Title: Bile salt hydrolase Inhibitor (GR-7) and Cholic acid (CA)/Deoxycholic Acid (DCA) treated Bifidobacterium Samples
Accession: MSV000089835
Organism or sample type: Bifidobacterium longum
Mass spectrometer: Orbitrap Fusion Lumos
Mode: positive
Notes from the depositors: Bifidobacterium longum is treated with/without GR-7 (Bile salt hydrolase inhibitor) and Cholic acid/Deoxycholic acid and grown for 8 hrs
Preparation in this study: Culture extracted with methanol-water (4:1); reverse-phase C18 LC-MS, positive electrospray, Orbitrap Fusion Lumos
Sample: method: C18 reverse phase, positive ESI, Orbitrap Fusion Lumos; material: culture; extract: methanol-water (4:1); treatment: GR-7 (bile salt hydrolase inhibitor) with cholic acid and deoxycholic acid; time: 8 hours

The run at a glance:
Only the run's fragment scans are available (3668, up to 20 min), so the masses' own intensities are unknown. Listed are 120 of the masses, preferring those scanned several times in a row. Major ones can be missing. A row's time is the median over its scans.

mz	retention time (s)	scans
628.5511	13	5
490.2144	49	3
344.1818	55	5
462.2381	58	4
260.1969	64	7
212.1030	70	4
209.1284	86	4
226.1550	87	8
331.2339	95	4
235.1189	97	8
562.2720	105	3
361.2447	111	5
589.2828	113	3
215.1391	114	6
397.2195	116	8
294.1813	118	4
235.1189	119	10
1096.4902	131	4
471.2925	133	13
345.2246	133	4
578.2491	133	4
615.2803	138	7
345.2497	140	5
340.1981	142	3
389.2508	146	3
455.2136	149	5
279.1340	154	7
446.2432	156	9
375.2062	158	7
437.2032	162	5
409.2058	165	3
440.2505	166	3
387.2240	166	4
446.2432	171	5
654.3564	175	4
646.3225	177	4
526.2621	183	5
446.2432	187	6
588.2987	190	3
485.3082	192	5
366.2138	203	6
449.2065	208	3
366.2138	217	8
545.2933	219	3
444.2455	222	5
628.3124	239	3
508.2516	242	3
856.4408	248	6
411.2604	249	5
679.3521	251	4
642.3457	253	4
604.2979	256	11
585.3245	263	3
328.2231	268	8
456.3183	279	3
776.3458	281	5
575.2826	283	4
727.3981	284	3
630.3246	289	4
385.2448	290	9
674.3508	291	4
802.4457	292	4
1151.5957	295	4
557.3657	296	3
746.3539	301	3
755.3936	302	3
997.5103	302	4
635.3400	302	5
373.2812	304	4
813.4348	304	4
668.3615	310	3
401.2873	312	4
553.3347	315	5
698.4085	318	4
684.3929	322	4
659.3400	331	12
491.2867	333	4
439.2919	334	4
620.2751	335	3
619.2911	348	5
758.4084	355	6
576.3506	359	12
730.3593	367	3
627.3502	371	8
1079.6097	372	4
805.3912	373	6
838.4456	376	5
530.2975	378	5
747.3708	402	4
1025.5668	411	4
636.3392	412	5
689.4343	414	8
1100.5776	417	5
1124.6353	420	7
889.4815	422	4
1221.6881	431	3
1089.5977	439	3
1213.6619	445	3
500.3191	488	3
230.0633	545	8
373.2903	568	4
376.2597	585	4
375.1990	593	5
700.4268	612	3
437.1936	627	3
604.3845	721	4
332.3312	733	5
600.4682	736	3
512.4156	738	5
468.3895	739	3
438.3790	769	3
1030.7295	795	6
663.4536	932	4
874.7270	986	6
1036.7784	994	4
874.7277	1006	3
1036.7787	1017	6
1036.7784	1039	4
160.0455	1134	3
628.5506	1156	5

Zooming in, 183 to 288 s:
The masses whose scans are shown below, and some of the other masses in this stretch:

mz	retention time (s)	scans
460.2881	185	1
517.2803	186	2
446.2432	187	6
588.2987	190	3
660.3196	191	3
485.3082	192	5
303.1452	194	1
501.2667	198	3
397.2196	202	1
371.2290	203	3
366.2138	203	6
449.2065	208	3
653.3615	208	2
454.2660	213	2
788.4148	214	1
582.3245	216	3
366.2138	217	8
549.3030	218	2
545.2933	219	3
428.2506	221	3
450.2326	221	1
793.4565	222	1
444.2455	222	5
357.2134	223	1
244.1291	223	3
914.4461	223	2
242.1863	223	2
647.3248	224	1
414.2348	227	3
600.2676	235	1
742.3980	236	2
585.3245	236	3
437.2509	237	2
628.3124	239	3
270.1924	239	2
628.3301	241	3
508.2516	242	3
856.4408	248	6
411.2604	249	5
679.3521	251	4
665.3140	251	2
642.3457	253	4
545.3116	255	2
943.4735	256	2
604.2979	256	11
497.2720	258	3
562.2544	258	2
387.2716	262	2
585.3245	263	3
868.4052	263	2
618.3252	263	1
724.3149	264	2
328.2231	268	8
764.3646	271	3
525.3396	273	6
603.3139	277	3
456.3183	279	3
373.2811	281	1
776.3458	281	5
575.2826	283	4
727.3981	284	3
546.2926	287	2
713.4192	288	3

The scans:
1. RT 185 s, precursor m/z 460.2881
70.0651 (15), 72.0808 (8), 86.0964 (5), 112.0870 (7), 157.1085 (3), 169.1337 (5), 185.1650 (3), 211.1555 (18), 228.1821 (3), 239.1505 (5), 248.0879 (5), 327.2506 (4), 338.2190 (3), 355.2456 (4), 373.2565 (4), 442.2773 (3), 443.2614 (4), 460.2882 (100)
Tentative composition C19H38N7O6+. Estimated probability 0.59.
Peak assignments:
70.0651 C4H8N+
72.0808 C4H10N+
86.0964 C5H12N+
112.0870 C5H10N3+
157.1085 C6H13N4O+
169.1337 C9H17N2O+
185.1650 C10H21N2O+
211.1555 C10H19N4O+
228.1821 C10H22N5O+
239.1505 C11H19N4O2+
327.2506 C15H31N6O2+
338.2190 C16H28N5O3+
355.2456 C16H31N6O3+
442.2773 C19H36N7O5+ (loss of H2O)
443.2614 C19H35N6O6+ (loss of NH3)
460.2882 C19H38N7O6+ precursor

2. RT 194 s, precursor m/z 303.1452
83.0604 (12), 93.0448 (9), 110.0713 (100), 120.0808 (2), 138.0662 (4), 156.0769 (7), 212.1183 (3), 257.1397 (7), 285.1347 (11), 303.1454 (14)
Level 3: related to the [M+H]+ ion of a known compound, O=C(Cc1ccccc1)NC(Cc1cnc[nH]1)C(=O)O, with +CH3N (+29.0265 Da). So [M+H]+ of C15H18N4O3. The formula is firmer than the structure.
Peak assignments:
83.0604 C4H7N2+
93.0448 C5H5N2+
110.0713 C5H8N3+
120.0808 C8H10N+
156.0769 C6H10N3O2+
257.1397 C14H17N4O+ (loss of CH2O2)
285.1347 C15H17N4O2+ (loss of H2O)
303.1454 C15H19N4O3+ precursor

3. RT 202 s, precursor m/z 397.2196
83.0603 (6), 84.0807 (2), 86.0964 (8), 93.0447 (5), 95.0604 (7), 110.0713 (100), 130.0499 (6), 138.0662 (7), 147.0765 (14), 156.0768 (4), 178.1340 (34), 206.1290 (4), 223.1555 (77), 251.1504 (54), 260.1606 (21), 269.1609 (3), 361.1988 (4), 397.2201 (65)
Tentatively CCC(C)C(NC(=O)C(N)Cc1cnc[nH]1)C(=O)NC(CCC(N)=O)C(=O)O or a related isomer (C17H28N6O5, [M+H]+). Estimated probability 0.52. Likely class: Polypeptides.
Chance of each structure for C17H28N6O5 [M+H]+:
CCC(C)C(NC(=O)C(N)Cc1cnc[nH]1)C(=O)NC(CCC(N)=O)C(=O)O: 0.09
CC(C)CC(NC(=O)C(N)Cc1cnc[nH]1)C(=O)NC(CCC(N)=O)C(=O)O: 0.09
none of these: 0.82
Peak assignments:
83.0603 C4H7N2+
86.0964 C5H12N+
93.0447 C5H5N2+
95.0604 C5H7N2+
110.0713 C5H8N3+
130.0499 C5H8NO3+
138.0662 C6H8N3O+
147.0765 C5H11N2O3+
156.0768 C6H10N3O2+
178.1340 C10H16N3+
206.1290 C11H16N3O+
223.1555 C11H19N4O+
251.1504 C12H19N4O2+
260.1606 C11H22N3O4+
397.2201 C17H29N6O5+ precursor

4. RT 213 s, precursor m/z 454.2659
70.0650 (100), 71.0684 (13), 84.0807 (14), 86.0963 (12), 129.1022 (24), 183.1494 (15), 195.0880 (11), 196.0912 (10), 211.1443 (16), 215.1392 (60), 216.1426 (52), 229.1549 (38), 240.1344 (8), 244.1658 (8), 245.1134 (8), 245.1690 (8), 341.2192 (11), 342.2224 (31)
Likely formula C21H35N5O6 ([M+H]+, ion C21H36N5O6+). Estimated probability 0.82.
Peak assignments:
70.0650 C4H8N+
84.0807 C5H10N+
86.0963 C5H12N+
129.1022 C6H13N2O+
183.1494 C10H19N2O+
195.0880 C8H11N4O2+
211.1443 C11H19N2O2+
215.1392 C10H19N2O3+
229.1549 C11H21N2O3+
240.1344 C11H18N3O3+
244.1658 C11H22N3O3+
245.1134 C10H17N2O5+
341.2192 C18H31NO5+•

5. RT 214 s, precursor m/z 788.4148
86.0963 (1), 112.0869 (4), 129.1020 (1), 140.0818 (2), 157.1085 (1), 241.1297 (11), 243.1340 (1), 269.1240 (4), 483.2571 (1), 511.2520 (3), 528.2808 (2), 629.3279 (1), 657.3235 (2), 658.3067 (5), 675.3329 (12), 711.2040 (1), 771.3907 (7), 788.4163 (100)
Tentative composition C33H58N9O13+. Estimated probability 0.59.
Peak assignments:
86.0963 C5H12N+
112.0869 C5H10N3+
129.1020 C6H13N2O+
140.0818 C6H10N3O+
157.1085 C6H13N4O+
241.1297 C10H17N4O3+
269.1240 C11H17N4O4+
528.2808 C26H42NO10+
788.4163 C33H58N9O13+ precursor

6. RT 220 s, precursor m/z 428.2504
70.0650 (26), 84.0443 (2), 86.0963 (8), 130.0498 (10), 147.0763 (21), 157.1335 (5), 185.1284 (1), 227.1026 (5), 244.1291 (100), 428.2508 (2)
Likely formula C19H33N5O6 ([M+H]+, ion C19H34N5O6+). Estimated probability 1.00. Likely class: Polypeptides.
Chance of each structure for C19H33N5O6 [M+H]+:
CCC(C)C(NC(=O)C(C)N)C(=O)N1CCCC1C(=O)NC(CCC(N)=O)C(=O)O (in silico): 0.10
CC(C)CC(NC(=O)C(C)N)C(=O)N1CCCC1C(=O)NC(CCC(N)=O)C(=O)O (in silico): 0.07
none of these: 0.83
Peak assignments:
70.0650 C4H8N+
86.0963 C5H12N+
130.0498 C5H8NO3+
147.0763 C5H11N2O3+
157.1335 C8H17N2O+
227.1026 C10H15N2O4+
244.1291 C10H18N3O4+
428.2508 C19H34N5O6+ precursor

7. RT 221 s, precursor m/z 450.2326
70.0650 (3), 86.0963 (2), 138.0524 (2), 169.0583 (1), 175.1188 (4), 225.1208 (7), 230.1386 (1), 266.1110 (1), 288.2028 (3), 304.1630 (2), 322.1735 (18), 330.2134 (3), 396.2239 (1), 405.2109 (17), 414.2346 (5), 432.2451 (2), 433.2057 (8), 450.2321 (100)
Comes out with scan 6, and the two masses fit one molecule, C19H33N5O6, as [M+H]+ there and [M+Na]+ here. So this ion is probably C19H33N5NaO6+.
Chance of each structure for C19H33N5O6 [M+Na]+:
CC(C)CC(NC(=O)C(C)N)C(=O)N1CCCC1C(=O)NC(CCC(N)=O)C(=O)O (in silico): 0.14
CCC(C)C(NC(=O)C(C)N)C(=O)N1CCCC1C(=O)NC(CCC(N)=O)C(=O)O (in silico): 0.05
none of these: 0.81
Peak assignments:
70.0650 C4H8N+
86.0963 C5H12N+
138.0524 C5H9NNaO2+
169.0583 C5H10N2NaO3+
175.1188 C6H15N4O2+
225.1208 C9H18N2NaO3+
230.1386 C11H20NO4+
266.1110 C10H17N3NaO4+
288.2028 C12H26N5O3+
304.1630 C14H23N3NaO3+
322.1735 C14H25N3NaO4+
330.2134 C14H28N5O4+
396.2239 C18H30N5O5+ (loss of CH3NaO)
405.2109 C18H30N4NaO5+ (loss of CH3NO)
414.2346 C18H32N5O6+ (loss of CHNa)
433.2057 C19H30N4NaO6+ (loss of NH3)
450.2321 C19H33N5NaO6+ precursor

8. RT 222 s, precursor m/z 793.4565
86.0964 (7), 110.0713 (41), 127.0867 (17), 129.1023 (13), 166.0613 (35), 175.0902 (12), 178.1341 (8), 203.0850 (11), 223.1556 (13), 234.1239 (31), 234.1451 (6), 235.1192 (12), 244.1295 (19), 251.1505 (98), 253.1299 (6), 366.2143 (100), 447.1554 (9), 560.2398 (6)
Likely formula C36H60N10O10 ([M+H]+, ion C36H61N10O10+). Estimated probability 0.97.
Peak assignments:
86.0964 C5H12N+
110.0713 C5H8N3+
127.0867 C6H11N2O+
129.1023 C6H13N2O+
166.0613 C7H8N3O2+
178.1341 C10H16N3+
203.0850 C16H11+
223.1556 C11H19N4O+
234.1239 C12H16N3O2+
235.1192 C11H15N4O2+
251.1505 C12H19N4O2+
253.1299 C11H17N4O3+

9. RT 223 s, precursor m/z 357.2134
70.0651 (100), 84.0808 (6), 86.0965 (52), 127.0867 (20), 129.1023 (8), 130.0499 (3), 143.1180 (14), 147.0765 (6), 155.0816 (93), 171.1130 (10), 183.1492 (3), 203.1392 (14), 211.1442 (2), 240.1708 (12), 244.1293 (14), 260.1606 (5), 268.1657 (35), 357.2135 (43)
Likely formula C16H28N4O5 ([M+H]+, ion C16H29N4O5+). Estimated probability 0.99. Likely class: Polypeptides.
Chance of each structure for C16H28N4O5 [M+H]+:
CCC(C)C(NC(=O)CNC(=O)C1CCCN1)C(=O)NC(C)C(=O)O (in silico): 0.08
CC(C)CC(NC(=O)CNC(=O)C1CCCN1)C(=O)NC(C)C(=O)O (in silico): 0.03
none of these: 0.89
Peak assignments:
70.0651 C4H8N+
84.0808 C5H10N+
86.0965 C5H12N+
127.0867 C6H11N2O+
129.1023 C6H13N2O+
143.1180 C7H15N2O+
147.0765 C5H11N2O3+
155.0816 C7H11N2O2+
171.1130 C8H15N2O2+
203.1392 C9H19N2O3+
240.1708 C12H22N3O2+
244.1293 C10H18N3O4+
260.1606 C11H22N3O4+ (loss of C5H7NO)
268.1657 C13H22N3O3+ (loss of C3H7NO2)
357.2135 C16H29N4O5+ precursor

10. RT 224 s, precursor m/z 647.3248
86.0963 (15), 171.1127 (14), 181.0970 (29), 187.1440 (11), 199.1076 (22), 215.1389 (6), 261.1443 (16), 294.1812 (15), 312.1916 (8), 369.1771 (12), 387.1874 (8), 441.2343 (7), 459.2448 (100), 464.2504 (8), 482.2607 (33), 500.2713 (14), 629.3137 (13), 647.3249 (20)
Likely formula C27H46N6O12 ([M+H]+, ion C27H47N6O12+). Estimated probability 0.96. Likely class: Polypeptides.
Peak assignments:
86.0963 C5H12N+
171.1127 C8H15N2O2+
181.0970 C9H13N2O2+
187.1440 C9H19N2O2+
199.1076 C9H15N2O3+
215.1389 C10H19N2O3+
261.1443 C11H21N2O5+
294.1812 C15H24N3O3+
312.1916 C15H26N3O4+
369.1771 C16H25N4O6+
387.1874 C16H27N4O7+
441.2343 C20H33N4O7+
459.2448 C20H35N4O8+
464.2504 C22H34N5O6+
482.2607 C22H36N5O7+
500.2713 C22H38N5O8+
629.3137 C27H45N6O11+ (loss of H2O)
647.3249 C27H47N6O12+ precursor

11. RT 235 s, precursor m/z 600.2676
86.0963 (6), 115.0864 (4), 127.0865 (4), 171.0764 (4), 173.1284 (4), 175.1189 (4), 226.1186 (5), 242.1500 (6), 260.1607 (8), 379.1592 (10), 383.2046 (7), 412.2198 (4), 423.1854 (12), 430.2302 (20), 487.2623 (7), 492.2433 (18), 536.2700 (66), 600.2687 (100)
Likely formula C24H43N5O9S ([M+Na]+, ion C24H43N5NaO9S+). Estimated probability 0.90. Likely class: Polypeptides. This ion alone may not settle the call.
Peak assignments:
86.0963 C5H12N+
115.0864 C5H11N2O+
127.0865 C6H11N2O+
171.0764 C7H11N2O3+
173.1284 C8H17N2O2+
175.1189 C6H15N4O2+
226.1186 C10H16N3O3+
242.1500 C11H20N3O3+
260.1607 C11H22N3O4+
379.1592 C15H24N4NaO6+
423.1854 C17H28N4NaO7+
487.2623 C21H40N2NaO9+
492.2433 C21H35N5NaO7+
536.2700 C23H39N5NaO8+ (loss of CH4OS)
600.2687 C24H43N5NaO9S+ precursor

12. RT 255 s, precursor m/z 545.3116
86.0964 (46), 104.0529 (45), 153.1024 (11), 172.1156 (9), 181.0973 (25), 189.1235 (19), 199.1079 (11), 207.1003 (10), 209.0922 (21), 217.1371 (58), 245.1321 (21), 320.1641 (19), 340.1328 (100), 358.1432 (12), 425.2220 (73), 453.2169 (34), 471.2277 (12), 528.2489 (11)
Likely formula C24H44N6O6S ([M+H]+, ion C24H45N6O6S+). Estimated probability 0.93. Likely class: Polypeptides. This scan alone may not settle the call.
Chance of each structure for C24H44N6O6S [M+H]+:
CSCCC(NC(=O)C(N)C(C)C)C(=O)NC(C)C(=O)N1CCCC1C(=O)NC(CCCCN)C(=O)O: 0.44
none of these: 0.56
Peak assignments:
86.0964 C5H12N+
104.0529 C4H10NS+
153.1024 C8H13N2O+
172.1156 C9H18NS+
181.0973 C9H13N2O2+
189.1235 C8H17N2O3+
199.1079 C9H15N2O3+
209.0922 C10H13N2O3+
217.1371 C10H21N2OS+
340.1328 C15H22N3O4S+
358.1432 C15H24N3O5S+
425.2220 C20H33N4O4S+
453.2169 C21H33N4O5S+
471.2277 C21H35N4O6S+ (loss of C3H10N2)

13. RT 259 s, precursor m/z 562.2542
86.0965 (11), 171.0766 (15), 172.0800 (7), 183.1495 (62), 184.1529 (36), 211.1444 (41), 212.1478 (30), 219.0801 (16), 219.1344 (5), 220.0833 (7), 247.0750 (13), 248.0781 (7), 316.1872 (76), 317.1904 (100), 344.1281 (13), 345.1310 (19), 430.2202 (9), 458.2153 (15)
Likely formula C23H39N5O9S ([M+H]+, ion C23H40N5O9S+). Estimated probability 0.99. Likely class: Polypeptides.
Peak assignments:
86.0965 C5H12N+
171.0766 C7H11N2O3+
183.1495 C10H19N2O+
211.1444 C11H19N2O2+
219.1344 C9H19N2O4+
248.0781 C10H10N5O3+
316.1872 C14H26N3O5+
344.1281 C14H22N3O5S+

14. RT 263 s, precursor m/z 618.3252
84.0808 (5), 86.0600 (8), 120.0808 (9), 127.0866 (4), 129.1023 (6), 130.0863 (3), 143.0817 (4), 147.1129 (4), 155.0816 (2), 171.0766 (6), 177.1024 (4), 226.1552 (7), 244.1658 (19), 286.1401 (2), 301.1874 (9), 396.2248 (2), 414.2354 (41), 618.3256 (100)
[M+H]+ of C29H43N7O8; probably NCCCCC(NC(=O)C1CCCN1C(=O)CNC(=O)C1CC(O)CN1C(=O)C(Cc1ccccc1)NC(=O)CN)C(=O)O or a near isomer. Estimated probability 0.75. Likely class: Carboxylic acids and derivatives.
Peak assignments:
84.0808 C5H10N+
86.0600 C4H8NO+
120.0808 C8H10N+
127.0866 C6H11N2O+
129.1023 C6H13N2O+
130.0863 C6H12NO2+
143.0817 C6H11N2O2+
147.1129 C6H15N2O2+
155.0816 C7H11N2O2+
171.0766 C7H11N2O3+
177.1024 C10H13N2O+
226.1552 C11H20N3O2+
244.1658 C11H22N3O3+
301.1874 C13H25N4O4+
396.2248 C18H30N5O5+
414.2354 C18H32N5O6+
618.3256 C29H44N7O8+ precursor

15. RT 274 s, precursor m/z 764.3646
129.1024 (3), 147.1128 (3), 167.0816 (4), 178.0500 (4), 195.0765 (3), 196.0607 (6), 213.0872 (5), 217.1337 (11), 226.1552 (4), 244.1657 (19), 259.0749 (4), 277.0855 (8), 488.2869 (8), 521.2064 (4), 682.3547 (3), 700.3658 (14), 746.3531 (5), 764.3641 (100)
Likely formula C35H53N7O10S ([M+H]+, ion C35H54N7O10S+). Estimated probability 0.95. Likely class: Polypeptides.
Chance of each structure for C35H53N7O10S [M+H]+:
CS(=O)CCC(NC(=O)C(N)CCC(=O)O)C(=O)N1CCCC1C(=O)NC(Cc1ccccc1)C(=O)N1CCCC1C(=O)NC(CCCCN)C(=O)O (in silico): 0.23
none of these: 0.77
Peak assignments:
129.1024 C6H13N2O+
147.1128 C6H15N2O2+
167.0816 C8H11N2O2+
195.0765 C9H11N2O3+
217.1337 C13H17N2O+
226.1552 C11H20N3O2+
244.1657 C11H22N3O3+
521.2064 C24H33N4O7S+
682.3547 C34H48N7O8+
700.3658 C34H50N7O9+ (loss of CH4OS)
746.3531 C35H52N7O9S+ (loss of H2O)
764.3641 C35H54N7O10S+ precursor

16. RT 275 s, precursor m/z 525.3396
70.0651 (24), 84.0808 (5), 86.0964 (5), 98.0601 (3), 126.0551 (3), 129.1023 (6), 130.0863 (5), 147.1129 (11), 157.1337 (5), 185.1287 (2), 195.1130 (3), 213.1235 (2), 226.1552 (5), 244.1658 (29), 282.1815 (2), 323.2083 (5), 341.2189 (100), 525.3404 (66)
Likely formula C25H44N6O6 ([M+H]+, ion C25H45N6O6+). Estimated probability 0.99. Likely class: Polypeptides.
Chance of each structure for C25H44N6O6 [M+H]+:
CCC(C)C(NC(=O)C(C)N)C(=O)N1CCCC1C(=O)N1CCCC1C(=O)NC(CCCCN)C(=O)O (in silico): 0.15
CC(C)CC(NC(=O)C(C)N)C(=O)N1CCCC1C(=O)N1CCCC1C(=O)NC(CCCCN)C(=O)O (in silico): 0.09
none of these: 0.76
Peak assignments:
70.0651 C4H8N+
84.0808 C5H10N+
86.0964 C5H12N+
129.1023 C6H13N2O+
130.0863 C6H12NO2+
147.1129 C6H15N2O2+
157.1337 C8H17N2O+
226.1552 C11H20N3O2+
244.1658 C11H22N3O3+
323.2083 C16H27N4O3+
341.2189 C16H29N4O4+
525.3404 C25H45N6O6+ precursor

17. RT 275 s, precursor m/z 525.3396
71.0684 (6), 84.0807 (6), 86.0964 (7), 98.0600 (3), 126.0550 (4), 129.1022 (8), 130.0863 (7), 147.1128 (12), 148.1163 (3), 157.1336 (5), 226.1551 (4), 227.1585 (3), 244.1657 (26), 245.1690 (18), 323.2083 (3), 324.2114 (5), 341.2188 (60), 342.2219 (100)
Likely formula C25H44N6O6 ([M+H]+, ion C25H45N6O6+). Estimated probability 0.97. Likely class: Polypeptides.
Chance of each structure for C25H44N6O6 [M+H]+:
CCC(C)C(NC(=O)C(C)N)C(=O)N1CCCC1C(=O)N1CCCC1C(=O)NC(CCCCN)C(=O)O (in silico): 0.10
CC(C)CC(NC(=O)C(C)N)C(=O)N1CCCC1C(=O)N1CCCC1C(=O)NC(CCCCN)C(=O)O (in silico): 0.05
none of these: 0.85
Peak assignments:
84.0807 C5H10N+
86.0964 C5H12N+
129.1022 C6H13N2O+
130.0863 C6H12NO2+
147.1128 C6H15N2O2+
157.1336 C8H17N2O+
226.1551 C11H20N3O2+
244.1657 C11H22N3O3+
341.2188 C16H29N4O4+

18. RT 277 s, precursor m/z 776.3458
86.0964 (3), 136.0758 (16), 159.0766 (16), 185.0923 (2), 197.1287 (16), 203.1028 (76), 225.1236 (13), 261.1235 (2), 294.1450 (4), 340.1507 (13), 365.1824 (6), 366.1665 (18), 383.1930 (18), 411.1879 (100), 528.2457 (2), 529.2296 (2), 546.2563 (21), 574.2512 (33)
Likely formula C35H49N7O13 ([M+H]+, ion C35H50N7O13+). Estimated probability 0.92. Likely class: Polypeptides.
Chance of each structure for C35H49N7O13 [M+H]+:
CC(C)CC(NC(=O)C1CCC(=O)N1)C(=O)NC(CC(=O)O)C(=O)NC(C)C(=O)NC(Cc1ccc(O)cc1)C(=O)N1CCCC1C(=O)NC(CO)C(=O)O (in silico): 0.10
none of these: 0.90
Peak assignments:
136.0758 C8H10NO+
159.0766 C6H11N2O3+
197.1287 C10H17N2O2+
225.1236 C11H17N2O3+
365.1824 C17H25N4O5+
383.1930 C17H27N4O6+
411.1879 C18H27N4O7+
546.2563 C26H36N5O8+
574.2512 C27H36N5O9+

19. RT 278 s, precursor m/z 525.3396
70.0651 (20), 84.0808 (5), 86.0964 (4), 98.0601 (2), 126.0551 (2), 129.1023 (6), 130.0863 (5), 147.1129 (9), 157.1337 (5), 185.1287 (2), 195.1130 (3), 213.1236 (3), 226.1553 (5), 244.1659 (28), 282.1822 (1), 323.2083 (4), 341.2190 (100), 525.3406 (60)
Likely formula C25H44N6O6 ([M+H]+, ion C25H45N6O6+). Estimated probability 0.99. Likely class: Polypeptides.
Chance of each structure for C25H44N6O6 [M+H]+:
CCC(C)C(NC(=O)C(C)N)C(=O)N1CCCC1C(=O)N1CCCC1C(=O)NC(CCCCN)C(=O)O (in silico): 0.15
CC(C)CC(NC(=O)C(C)N)C(=O)N1CCCC1C(=O)N1CCCC1C(=O)NC(CCCCN)C(=O)O (in silico): 0.09
none of these: 0.76
Peak assignments:
70.0651 C4H8N+
84.0808 C5H10N+
86.0964 C5H12N+
129.1023 C6H13N2O+
130.0863 C6H12NO2+
147.1129 C6H15N2O2+
157.1337 C8H17N2O+
226.1553 C11H20N3O2+
244.1659 C11H22N3O3+
323.2083 C16H27N4O3+
525.3406 C25H45N6O6+ precursor

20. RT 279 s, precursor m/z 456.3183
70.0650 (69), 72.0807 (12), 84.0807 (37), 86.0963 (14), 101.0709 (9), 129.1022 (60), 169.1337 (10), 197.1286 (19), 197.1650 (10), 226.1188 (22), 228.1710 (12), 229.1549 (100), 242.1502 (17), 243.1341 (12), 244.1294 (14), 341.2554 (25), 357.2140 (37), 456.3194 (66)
Likely formula C22H41N5O5 ([M+H]+, ion C22H42N5O5+). Estimated probability 0.97.
Peak assignments:
70.0650 C4H8N+
72.0807 C4H10N+
84.0807 C5H10N+
86.0963 C5H12N+
101.0709 C4H9N2O+
129.1022 C6H13N2O+
169.1337 C9H17N2O+
197.1286 C10H17N2O2+
197.1650 C11H21N2O+
226.1188 C10H16N3O3+
228.1710 C11H22N3O2+
229.1549 C11H21N2O3+
242.1502 C11H20N3O3+
243.1341 C11H19N2O4+
244.1294 C10H18N3O4+
357.2140 C16H29N4O5+ (loss of C6H13N)
456.3194 C22H42N5O5+ precursor

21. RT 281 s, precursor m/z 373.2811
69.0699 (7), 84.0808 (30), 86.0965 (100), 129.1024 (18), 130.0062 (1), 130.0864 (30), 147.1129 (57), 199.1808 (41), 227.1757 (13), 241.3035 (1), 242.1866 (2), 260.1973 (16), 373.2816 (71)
[M+H]+ of isoleucylisoleucyllysine (C18H36N4O4); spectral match. CCC(C)C(N)C(=O)NC(C(=O)NC(CCCCN)C(=O)O)C(C)CC No standard was run, so an isomer is possible. Compound class: Organic Polymers / Polypeptides.
Peak assignments:
84.0808 C5H10N+
86.0965 C5H12N+
129.1024 C6H13N2O+
130.0864 C6H12NO2+
147.1129 C6H15N2O2+
199.1808 C11H23N2O+
227.1757 C12H23N2O2+
242.1866 C12H24N3O2+
260.1973 C12H26N3O3+
373.2816 C18H37N4O4+ precursor

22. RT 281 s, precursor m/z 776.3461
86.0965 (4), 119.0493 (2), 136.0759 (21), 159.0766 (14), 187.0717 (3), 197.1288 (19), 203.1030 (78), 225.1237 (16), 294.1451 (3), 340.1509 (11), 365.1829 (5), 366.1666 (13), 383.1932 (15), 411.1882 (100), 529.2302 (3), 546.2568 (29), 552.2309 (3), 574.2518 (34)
Likely formula C35H49N7O13 ([M+H]+, ion C35H50N7O13+). Estimated probability 0.97. Likely class: Polypeptides.
Peak assignments:
136.0759 C8H10NO+
159.0766 C6H11N2O3+
197.1288 C10H17N2O2+
225.1237 C11H17N2O3+

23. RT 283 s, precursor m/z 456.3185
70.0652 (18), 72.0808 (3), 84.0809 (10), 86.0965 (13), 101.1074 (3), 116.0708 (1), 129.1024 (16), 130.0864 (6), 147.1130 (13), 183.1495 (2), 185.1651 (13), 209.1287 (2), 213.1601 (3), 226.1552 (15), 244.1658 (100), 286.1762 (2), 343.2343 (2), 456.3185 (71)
Composition C22H42N5O5+; not identified further. Estimated probability 1.00. Likely class: Polypeptides.
Peak assignments:
70.0652 C4H8N+
84.0809 C5H10N+
86.0965 C5H12N+
129.1024 C6H13N2O+
130.0864 C6H12NO2+
147.1130 C6H15N2O2+
185.1651 C10H21N2O+
226.1552 C11H20N3O2+
244.1658 C11H22N3O3+
456.3185 C22H42N5O5+ precursor

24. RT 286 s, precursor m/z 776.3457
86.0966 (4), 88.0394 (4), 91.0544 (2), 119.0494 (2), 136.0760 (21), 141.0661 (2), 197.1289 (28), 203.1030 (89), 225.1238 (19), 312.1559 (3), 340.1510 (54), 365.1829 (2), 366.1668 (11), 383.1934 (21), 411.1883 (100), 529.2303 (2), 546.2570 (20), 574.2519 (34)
Likely formula C35H49N7O13 ([M+H]+, ion C35H50N7O13+). Estimated probability 0.94. Likely class: Polypeptides.
Chance of each structure for C35H49N7O13 [M+H]+:
CC(C)CC(NC(=O)C1CCC(=O)N1)C(=O)NC(CC(=O)O)C(=O)NC(C)C(=O)NC(Cc1ccc(O)cc1)C(=O)N1CCCC1C(=O)NC(CO)C(=O)O (in silico): 0.10
none of these: 0.90
Peak assignments:
86.0966 C5H12N+
136.0760 C8H10NO+
197.1289 C10H17N2O2+
225.1238 C11H17N2O3+
366.1668 C18H20N7O2+
383.1934 C19H29NO7+•

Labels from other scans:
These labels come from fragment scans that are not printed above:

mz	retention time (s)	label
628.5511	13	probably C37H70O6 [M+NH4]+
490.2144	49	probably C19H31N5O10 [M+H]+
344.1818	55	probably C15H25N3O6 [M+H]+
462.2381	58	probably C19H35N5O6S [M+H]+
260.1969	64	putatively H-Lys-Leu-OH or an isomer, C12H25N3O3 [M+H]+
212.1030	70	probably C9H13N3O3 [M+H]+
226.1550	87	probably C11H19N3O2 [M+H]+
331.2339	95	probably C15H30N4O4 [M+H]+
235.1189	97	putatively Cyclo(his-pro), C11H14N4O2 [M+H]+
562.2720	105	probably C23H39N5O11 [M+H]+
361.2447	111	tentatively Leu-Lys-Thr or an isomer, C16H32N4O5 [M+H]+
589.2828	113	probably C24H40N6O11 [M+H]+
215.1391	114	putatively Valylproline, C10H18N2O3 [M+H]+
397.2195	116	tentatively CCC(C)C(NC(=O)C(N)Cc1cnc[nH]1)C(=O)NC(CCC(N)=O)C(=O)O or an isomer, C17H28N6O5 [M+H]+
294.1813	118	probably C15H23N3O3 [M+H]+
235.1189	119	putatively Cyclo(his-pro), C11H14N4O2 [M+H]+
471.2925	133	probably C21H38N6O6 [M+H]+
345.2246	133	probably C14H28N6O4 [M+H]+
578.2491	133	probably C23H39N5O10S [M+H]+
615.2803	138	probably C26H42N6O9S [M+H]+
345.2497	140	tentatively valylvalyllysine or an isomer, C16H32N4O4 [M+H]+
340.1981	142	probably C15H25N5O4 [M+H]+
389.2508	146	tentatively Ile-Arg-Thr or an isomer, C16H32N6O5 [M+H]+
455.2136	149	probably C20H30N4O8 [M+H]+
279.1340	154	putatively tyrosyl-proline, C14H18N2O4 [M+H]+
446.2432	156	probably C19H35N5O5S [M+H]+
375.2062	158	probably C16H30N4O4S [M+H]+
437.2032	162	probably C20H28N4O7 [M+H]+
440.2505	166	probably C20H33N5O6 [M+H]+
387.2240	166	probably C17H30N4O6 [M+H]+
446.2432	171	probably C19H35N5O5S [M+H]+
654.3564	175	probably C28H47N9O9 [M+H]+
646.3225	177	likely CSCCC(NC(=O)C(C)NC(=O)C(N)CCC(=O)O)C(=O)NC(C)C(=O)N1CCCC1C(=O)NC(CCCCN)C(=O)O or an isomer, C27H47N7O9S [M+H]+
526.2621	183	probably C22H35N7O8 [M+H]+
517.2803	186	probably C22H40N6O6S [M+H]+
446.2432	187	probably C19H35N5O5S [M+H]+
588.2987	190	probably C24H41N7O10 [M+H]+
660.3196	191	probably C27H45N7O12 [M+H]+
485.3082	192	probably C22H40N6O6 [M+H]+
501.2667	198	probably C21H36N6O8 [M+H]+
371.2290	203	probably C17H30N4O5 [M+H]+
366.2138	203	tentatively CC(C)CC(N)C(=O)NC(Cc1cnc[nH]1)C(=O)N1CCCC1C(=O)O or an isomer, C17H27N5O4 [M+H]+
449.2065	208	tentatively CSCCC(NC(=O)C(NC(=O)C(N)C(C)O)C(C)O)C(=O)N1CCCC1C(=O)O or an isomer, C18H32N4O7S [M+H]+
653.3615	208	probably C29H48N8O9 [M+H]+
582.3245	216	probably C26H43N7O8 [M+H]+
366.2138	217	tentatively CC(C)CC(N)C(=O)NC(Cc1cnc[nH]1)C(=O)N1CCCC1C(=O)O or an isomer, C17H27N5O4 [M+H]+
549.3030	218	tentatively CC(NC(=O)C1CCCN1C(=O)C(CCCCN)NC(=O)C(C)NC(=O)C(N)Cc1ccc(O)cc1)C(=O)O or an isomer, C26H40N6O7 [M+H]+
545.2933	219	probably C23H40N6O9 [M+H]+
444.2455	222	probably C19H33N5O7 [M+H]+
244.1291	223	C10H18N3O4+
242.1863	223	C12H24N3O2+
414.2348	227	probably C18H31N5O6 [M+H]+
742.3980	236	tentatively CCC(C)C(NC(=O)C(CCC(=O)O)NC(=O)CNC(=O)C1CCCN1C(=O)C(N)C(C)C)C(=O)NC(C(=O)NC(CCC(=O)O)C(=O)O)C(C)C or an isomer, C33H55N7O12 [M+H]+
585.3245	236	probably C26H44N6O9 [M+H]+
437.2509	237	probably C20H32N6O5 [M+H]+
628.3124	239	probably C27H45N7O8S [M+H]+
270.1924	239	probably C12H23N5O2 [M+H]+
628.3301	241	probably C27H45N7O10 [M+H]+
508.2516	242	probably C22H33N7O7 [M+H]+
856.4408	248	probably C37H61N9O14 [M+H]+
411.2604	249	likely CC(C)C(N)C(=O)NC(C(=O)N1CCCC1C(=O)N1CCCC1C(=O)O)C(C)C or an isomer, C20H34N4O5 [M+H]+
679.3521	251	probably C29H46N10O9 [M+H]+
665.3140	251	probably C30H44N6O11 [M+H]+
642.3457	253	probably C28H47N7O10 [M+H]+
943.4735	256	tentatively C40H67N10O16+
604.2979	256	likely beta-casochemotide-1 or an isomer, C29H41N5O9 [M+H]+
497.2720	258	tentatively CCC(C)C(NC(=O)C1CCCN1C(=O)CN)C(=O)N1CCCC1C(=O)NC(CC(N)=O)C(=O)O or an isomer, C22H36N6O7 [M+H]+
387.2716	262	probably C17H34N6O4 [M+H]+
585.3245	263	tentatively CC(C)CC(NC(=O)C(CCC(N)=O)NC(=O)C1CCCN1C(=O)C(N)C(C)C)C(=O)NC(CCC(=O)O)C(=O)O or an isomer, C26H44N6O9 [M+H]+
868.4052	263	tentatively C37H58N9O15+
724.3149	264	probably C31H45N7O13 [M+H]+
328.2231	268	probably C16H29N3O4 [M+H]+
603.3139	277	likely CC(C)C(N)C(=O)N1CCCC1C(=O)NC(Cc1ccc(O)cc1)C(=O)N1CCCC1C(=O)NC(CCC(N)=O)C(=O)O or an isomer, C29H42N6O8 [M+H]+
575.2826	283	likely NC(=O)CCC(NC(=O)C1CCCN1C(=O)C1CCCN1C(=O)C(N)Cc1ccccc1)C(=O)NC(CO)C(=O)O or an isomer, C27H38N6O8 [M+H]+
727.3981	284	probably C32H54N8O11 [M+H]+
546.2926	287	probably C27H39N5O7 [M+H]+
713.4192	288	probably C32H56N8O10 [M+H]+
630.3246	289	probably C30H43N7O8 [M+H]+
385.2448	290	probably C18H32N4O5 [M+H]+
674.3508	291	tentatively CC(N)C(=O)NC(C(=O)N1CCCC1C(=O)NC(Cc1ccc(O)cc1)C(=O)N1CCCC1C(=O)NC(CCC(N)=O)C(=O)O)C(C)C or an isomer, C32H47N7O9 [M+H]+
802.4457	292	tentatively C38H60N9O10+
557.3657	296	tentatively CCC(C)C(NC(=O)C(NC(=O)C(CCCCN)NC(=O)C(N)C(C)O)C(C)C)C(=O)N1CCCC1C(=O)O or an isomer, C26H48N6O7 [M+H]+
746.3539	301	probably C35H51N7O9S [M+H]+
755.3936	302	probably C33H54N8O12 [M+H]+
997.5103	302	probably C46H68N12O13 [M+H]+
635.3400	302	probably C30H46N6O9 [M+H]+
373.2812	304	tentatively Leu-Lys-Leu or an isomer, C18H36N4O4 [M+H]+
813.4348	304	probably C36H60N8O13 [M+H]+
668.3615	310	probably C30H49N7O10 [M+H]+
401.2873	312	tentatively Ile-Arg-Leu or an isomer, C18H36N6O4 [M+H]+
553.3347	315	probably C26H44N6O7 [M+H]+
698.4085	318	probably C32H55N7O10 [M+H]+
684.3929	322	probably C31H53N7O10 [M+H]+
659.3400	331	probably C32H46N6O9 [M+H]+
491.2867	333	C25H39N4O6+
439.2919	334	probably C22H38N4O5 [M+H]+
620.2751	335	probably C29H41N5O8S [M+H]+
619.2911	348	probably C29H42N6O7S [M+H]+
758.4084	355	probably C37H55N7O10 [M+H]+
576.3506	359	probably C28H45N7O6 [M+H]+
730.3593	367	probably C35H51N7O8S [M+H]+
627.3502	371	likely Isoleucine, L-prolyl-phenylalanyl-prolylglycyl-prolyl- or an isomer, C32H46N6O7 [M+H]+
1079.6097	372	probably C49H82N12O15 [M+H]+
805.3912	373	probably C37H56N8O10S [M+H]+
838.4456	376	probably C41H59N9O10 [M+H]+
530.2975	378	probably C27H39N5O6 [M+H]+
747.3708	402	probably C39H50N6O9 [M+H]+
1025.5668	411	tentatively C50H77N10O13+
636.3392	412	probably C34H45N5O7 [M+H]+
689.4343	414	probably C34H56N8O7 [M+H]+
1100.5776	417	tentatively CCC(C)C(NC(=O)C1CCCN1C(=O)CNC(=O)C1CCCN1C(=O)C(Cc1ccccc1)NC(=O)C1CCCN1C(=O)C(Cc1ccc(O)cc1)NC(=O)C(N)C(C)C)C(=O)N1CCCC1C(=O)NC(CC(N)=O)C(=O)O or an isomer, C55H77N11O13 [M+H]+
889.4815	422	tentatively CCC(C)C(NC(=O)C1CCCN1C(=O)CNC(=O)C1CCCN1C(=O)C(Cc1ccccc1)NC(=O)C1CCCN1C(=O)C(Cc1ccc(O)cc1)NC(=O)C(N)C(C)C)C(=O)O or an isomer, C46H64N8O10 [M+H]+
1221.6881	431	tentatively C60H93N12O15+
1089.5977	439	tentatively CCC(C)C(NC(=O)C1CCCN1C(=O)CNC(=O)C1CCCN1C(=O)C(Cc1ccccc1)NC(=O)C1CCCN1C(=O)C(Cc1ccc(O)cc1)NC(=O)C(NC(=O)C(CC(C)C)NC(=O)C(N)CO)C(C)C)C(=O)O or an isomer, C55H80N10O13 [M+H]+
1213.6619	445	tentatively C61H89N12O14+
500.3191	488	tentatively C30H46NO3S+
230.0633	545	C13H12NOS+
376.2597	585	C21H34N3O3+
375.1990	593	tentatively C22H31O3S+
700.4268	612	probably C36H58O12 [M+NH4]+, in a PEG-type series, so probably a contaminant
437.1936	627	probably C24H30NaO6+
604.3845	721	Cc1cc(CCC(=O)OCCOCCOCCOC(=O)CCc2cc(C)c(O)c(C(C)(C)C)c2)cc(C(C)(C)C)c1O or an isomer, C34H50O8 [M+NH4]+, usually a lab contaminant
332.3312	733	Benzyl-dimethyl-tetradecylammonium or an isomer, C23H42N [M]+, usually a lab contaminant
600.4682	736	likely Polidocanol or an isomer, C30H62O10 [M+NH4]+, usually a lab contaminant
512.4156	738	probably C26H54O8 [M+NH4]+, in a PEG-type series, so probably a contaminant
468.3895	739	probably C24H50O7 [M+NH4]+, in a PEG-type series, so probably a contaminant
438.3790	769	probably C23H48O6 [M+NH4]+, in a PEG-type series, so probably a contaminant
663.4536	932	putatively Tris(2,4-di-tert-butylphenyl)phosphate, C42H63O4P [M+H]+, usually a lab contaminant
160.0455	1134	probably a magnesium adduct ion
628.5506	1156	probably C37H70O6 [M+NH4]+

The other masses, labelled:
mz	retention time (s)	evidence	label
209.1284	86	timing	probably [M+H-NH3]+ of the molecule that gives 226.1550 (C11H19N3O2)
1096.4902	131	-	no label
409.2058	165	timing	probably [M+Na]+ of the molecule that gives 387.2240 (C17H30N4O6)
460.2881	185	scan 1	tentatively C19H38N7O6+
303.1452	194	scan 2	probably C15H18N4O3 [M+H]+
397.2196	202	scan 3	tentatively CCC(C)C(NC(=O)C(N)Cc1cnc[nH]1)C(=O)NC(CCC(N)=O)C(=O)O or an isomer, C17H28N6O5 [M+H]+
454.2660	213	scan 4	probably C21H35N5O6 [M+H]+
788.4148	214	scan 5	tentatively C33H58N9O13+
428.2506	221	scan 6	probably C19H33N5O6 [M+H]+
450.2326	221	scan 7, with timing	probably [M+Na]+ of the molecule that gives 428.2506 (C19H33N5O6)
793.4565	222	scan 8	probably C36H60N10O10 [M+H]+
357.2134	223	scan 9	probably C16H28N4O5 [M+H]+
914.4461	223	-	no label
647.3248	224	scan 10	probably C27H46N6O12 [M+H]+
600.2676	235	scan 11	probably C24H43N5O9S [M+Na]+
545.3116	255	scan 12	probably C24H44N6O6S [M+H]+
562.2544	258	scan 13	probably C23H39N5O9S [M+H]+
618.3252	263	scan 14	likely NCCCCC(NC(=O)C1CCCN1C(=O)CNC(=O)C1CC(O)CN1C(=O)C(Cc1ccccc1)NC(=O)CN)C(=O)O or an isomer, C29H43N7O8 [M+H]+
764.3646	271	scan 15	probably C35H53N7O10S [M+H]+
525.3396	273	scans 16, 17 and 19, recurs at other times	probably C25H44N6O6 [M+H]+ (perhaps background, or a peak's tail)
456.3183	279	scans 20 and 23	probably C22H41N5O5 [M+H]+
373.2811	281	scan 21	putatively isoleucylisoleucyllysine or an isomer, C18H36N4O4 [M+H]+
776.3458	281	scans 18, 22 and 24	probably C35H49N7O13 [M+H]+
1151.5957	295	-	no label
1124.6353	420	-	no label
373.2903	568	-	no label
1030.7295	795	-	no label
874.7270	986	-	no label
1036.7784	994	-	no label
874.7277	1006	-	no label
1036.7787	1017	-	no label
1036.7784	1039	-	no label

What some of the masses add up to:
- At 87 s, 2 masses probably come from one molecule, C11H19N3O2: 226.1550 [M+H]+ and 209.1284 [M+H-NH3]+.
- At 166 s, 2 masses probably come from one molecule, C17H30N4O6: 387.2240 [M+H]+ and 409.2058 [M+Na]+.
- At 221 s, 2 masses probably come from one molecule, C19H33N5O6: 428.2506 [M+H]+ and 450.2326 [M+Na]+.